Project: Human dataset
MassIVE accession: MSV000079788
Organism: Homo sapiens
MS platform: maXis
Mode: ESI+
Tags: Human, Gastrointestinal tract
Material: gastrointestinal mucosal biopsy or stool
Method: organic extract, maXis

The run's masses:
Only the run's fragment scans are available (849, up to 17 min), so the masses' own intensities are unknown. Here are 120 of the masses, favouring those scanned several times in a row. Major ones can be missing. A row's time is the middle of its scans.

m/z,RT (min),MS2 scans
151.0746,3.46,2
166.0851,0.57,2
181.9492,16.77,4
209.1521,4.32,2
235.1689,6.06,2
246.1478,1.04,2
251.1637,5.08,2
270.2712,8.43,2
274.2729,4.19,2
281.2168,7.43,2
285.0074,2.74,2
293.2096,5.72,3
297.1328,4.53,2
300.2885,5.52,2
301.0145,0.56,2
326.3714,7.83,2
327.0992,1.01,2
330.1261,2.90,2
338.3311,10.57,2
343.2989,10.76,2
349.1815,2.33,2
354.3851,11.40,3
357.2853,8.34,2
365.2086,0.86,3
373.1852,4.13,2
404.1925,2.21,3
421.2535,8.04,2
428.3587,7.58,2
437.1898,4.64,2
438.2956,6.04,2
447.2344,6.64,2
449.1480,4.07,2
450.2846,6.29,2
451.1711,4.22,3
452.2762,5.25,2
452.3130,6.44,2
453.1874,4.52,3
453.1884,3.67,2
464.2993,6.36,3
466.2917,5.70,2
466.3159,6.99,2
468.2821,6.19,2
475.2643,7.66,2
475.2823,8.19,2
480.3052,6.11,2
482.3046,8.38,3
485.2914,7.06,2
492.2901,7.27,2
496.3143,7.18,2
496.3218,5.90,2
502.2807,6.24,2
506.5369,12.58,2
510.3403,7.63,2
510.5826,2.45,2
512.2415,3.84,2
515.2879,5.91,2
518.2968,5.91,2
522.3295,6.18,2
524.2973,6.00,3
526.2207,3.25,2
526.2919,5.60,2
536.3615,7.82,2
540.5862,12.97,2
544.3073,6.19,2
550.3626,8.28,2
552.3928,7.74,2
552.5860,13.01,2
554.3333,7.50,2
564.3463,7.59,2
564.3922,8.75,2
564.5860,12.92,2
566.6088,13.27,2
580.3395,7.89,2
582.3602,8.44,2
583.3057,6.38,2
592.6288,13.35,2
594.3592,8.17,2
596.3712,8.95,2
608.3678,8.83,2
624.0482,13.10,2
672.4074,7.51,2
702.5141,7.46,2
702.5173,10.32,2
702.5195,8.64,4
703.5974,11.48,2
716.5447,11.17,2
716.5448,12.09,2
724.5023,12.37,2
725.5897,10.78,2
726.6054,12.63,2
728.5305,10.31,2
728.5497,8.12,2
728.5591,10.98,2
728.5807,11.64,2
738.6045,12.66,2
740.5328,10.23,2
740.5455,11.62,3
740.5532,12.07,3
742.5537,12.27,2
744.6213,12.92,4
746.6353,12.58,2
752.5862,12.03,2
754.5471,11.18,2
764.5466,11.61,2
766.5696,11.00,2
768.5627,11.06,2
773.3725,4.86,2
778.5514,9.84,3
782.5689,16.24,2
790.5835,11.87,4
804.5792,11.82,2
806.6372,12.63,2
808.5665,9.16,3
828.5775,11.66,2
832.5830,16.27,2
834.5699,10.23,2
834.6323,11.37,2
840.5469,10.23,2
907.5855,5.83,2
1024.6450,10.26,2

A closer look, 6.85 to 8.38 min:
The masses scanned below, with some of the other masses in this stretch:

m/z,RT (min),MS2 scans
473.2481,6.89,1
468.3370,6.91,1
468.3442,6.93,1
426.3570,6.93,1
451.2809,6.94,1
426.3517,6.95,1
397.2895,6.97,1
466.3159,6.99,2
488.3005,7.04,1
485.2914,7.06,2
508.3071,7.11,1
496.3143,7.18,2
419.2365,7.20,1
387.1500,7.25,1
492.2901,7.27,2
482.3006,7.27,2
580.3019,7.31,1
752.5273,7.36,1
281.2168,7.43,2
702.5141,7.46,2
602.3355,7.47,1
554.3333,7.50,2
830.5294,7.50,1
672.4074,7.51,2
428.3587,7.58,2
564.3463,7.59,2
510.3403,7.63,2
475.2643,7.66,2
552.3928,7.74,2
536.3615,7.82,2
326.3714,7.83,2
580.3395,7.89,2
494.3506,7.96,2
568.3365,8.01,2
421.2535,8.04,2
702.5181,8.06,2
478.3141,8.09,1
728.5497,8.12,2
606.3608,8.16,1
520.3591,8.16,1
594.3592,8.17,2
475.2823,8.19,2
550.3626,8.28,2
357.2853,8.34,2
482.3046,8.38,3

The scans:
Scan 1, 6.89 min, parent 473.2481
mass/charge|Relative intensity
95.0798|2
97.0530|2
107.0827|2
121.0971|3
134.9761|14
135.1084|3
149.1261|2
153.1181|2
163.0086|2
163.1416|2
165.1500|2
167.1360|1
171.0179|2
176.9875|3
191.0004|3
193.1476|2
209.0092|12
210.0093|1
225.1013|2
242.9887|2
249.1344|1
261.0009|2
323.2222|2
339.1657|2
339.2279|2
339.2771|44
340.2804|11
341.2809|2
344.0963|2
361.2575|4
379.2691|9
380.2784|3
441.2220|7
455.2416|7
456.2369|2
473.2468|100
Neutral losses: CH4O to 441.2220. Low-mass fragments fit 149.1261 C6H17N2O2+.

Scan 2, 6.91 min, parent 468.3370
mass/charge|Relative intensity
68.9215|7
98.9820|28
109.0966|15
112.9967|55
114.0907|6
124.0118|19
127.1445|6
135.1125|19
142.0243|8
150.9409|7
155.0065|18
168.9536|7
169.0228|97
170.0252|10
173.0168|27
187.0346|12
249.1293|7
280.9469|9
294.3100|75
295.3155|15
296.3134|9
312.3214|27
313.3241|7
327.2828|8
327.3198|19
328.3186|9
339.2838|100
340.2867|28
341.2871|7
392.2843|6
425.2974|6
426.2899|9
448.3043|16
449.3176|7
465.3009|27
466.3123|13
Neutral losses: C2H8NO4P to 327.3198.

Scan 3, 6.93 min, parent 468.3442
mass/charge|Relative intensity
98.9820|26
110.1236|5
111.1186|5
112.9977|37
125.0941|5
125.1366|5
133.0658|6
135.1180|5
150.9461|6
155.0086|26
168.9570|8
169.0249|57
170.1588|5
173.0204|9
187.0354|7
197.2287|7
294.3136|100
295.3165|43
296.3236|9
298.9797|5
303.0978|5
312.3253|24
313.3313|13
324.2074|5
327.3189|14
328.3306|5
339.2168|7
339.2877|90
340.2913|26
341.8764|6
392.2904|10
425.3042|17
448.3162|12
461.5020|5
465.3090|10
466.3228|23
Likely the lipid LPE O-18:0 (C23H50NO6P, [M+H]+). This scan alone may not settle the call. (p = 0.78)

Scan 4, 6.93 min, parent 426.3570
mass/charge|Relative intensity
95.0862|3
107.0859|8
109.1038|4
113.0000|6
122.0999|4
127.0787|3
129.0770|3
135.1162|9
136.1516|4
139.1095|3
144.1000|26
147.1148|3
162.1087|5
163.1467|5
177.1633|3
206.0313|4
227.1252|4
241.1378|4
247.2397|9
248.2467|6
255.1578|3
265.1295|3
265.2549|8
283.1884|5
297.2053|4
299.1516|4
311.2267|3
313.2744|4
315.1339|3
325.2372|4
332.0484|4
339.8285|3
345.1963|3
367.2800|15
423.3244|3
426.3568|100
Peaks explained: 367.2800 C22H39O4+, 247.2397 C18H31+, 144.1000 C7H14NO2+. The ion is C25H48NO4+. (p = 0.93) Class: Fatty Acyls.

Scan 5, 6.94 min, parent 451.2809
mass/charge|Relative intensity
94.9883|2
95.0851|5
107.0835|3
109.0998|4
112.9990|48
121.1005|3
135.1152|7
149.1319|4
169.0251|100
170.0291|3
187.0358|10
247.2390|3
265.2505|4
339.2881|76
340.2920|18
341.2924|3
Fragments: 339.2881 C21H39O3+, 265.2505 C18H33O+, 169.0251 C4H10O5P+, 135.1152 C10H15+, 112.9990 CH6O4P+, 95.0851 C7H11+. Ion C22H44O7P+, likely [M+H]+ of C22H43O7P; structure open. (p = 0.94) Class: Glycerophospholipids.

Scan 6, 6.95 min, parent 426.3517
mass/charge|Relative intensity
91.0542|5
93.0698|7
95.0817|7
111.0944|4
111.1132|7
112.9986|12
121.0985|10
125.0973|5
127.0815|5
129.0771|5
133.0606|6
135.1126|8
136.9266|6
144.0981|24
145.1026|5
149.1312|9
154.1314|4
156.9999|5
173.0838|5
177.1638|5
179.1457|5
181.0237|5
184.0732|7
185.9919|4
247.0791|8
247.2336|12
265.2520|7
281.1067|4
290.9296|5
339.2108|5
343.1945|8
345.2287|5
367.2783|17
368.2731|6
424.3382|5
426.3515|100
The ion is C25H48NO4+. This scan alone may not settle the call.

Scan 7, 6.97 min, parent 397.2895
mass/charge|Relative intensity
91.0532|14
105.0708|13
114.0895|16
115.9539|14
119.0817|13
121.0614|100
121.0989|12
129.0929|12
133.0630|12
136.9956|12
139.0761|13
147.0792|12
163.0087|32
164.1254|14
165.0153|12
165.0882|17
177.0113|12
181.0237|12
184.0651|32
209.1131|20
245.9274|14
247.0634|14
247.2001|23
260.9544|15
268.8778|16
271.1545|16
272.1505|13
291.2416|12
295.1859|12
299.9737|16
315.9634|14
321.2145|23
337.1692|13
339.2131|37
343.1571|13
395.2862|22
Best ion formula, uncertain: C23H41O5+. This scan alone may not settle the call. Some main peaks are unassigned, so the spectrum may be mixed.

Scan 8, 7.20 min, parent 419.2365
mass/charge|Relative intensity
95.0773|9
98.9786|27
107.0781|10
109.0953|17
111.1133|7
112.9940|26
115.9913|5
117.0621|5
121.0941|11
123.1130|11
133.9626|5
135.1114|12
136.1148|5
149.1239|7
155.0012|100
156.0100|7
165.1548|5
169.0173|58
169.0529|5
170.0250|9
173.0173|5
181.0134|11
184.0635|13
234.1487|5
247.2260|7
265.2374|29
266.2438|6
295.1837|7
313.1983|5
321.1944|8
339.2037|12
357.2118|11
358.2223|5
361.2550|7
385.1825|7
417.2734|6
Candidate ion formulas, none certain: C23H35N2O3S+, score 0.12.

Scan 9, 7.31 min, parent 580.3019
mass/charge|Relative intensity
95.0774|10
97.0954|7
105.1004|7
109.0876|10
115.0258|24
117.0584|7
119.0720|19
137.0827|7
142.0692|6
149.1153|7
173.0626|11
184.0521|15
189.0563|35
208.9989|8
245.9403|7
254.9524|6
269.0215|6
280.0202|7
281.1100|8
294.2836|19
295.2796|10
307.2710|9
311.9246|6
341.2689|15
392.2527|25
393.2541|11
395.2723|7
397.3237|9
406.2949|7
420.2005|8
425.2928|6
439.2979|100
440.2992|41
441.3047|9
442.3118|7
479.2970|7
Low-mass fragments fit 149.1153 C7H17O3+, 105.1004 C4H13N2O+.

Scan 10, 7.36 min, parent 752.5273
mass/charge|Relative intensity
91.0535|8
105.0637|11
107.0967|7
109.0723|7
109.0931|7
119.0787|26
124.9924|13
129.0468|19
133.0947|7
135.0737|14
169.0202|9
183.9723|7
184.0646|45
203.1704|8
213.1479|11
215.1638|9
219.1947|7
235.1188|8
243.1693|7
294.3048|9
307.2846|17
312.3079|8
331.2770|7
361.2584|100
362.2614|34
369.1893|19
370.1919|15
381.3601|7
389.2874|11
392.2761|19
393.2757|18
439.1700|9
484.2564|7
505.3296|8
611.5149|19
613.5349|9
Low-mass fragments fit 133.0947 C5H13N2O2+, 105.0637 C3H9N2O2+.

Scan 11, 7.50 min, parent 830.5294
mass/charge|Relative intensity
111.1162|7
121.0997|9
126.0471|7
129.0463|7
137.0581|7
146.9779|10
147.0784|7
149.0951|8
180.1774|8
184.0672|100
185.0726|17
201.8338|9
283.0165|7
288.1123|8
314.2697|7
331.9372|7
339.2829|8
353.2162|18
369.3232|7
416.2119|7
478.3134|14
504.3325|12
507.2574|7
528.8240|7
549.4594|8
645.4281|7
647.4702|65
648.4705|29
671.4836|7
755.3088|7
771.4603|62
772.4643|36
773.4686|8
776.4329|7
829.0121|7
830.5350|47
Best ion formula, uncertain: C45H78NNaO9P+.

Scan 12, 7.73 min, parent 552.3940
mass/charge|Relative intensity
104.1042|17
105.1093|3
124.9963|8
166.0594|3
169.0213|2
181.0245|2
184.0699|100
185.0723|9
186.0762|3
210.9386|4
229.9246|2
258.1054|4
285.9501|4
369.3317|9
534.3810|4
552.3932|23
A weak lead: LPC 20:0, C28H58NO7P, [M+H]+. (p = 0.60)

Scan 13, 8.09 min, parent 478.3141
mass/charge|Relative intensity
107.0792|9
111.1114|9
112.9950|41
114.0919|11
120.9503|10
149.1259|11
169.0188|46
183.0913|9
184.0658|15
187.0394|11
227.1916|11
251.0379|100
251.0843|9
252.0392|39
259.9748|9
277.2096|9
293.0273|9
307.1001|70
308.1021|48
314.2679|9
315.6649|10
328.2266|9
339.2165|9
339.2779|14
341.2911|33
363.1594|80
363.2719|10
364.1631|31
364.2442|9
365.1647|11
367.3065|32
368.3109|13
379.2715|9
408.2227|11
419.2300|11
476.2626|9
Low-mass fragments fit 149.1259 C6H17N2O2+, 107.0792 C3H11N2O2+.

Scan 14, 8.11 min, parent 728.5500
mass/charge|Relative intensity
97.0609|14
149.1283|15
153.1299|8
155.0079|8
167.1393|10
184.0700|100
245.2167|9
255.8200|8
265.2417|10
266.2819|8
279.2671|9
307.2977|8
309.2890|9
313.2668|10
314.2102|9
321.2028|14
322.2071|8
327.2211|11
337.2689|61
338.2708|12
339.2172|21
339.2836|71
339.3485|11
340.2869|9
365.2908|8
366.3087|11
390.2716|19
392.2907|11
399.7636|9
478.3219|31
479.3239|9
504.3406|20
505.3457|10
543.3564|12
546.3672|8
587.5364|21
Best ion formula, uncertain: C41H79NO7P+. This scan alone may not settle the call. (p = 0.83)

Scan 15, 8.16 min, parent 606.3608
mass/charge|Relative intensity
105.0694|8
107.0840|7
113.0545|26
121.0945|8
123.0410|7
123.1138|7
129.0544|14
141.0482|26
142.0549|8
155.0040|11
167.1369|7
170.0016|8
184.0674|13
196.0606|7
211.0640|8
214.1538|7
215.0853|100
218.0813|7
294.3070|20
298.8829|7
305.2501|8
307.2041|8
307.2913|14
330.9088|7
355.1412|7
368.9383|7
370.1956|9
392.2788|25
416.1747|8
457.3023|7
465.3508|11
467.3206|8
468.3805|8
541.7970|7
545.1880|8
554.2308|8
Low-mass fragments fit 121.0945 C4H13N2O2+.

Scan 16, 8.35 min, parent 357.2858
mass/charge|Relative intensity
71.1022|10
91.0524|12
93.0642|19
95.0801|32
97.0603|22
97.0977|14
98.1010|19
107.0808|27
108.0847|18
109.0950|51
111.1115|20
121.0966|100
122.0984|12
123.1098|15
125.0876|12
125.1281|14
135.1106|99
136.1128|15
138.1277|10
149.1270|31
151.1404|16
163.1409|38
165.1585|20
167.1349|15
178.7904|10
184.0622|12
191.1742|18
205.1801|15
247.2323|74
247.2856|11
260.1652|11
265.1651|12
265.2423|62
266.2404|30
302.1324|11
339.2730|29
Neutral losses: H2O to 339.2730. Low-mass fragments fit 138.1277 C9H16N+, 135.1106 C5H15N2O2+.

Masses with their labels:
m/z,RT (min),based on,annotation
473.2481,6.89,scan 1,unknown
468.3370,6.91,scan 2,unknown
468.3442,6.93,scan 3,"likely LPE O-18:0, C23H50NO6P [M+H]+"
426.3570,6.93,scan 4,C25H48NO4+
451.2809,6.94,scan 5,probably C22H43O7P [M+H]+
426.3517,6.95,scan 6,probably C25H48NO4+
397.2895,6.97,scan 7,tentatively C23H41O5+ (the spectrum may be mixed)
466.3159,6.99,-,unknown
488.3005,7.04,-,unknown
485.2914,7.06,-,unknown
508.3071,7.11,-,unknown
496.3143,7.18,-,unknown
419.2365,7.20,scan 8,unknown
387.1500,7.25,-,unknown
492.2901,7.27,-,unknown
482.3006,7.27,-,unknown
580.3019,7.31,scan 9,unknown
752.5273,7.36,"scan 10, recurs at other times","unknown (perhaps background, or a peak's tail)"
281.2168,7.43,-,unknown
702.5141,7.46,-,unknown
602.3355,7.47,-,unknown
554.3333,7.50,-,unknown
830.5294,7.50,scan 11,tentatively C45H78NNaO9P+
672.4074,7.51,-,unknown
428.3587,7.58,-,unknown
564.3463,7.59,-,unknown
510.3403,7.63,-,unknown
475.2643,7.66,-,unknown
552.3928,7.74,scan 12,"tentatively LPC 20:0, C28H58NO7P [M+H]+"
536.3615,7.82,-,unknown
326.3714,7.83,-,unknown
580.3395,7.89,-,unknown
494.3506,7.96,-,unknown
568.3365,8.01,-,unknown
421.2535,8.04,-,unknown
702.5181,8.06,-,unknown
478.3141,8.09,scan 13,unknown
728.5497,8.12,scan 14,tentatively C41H79NO7P+
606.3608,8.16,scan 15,unknown
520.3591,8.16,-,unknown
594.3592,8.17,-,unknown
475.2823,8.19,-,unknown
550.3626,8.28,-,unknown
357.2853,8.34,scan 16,unknown
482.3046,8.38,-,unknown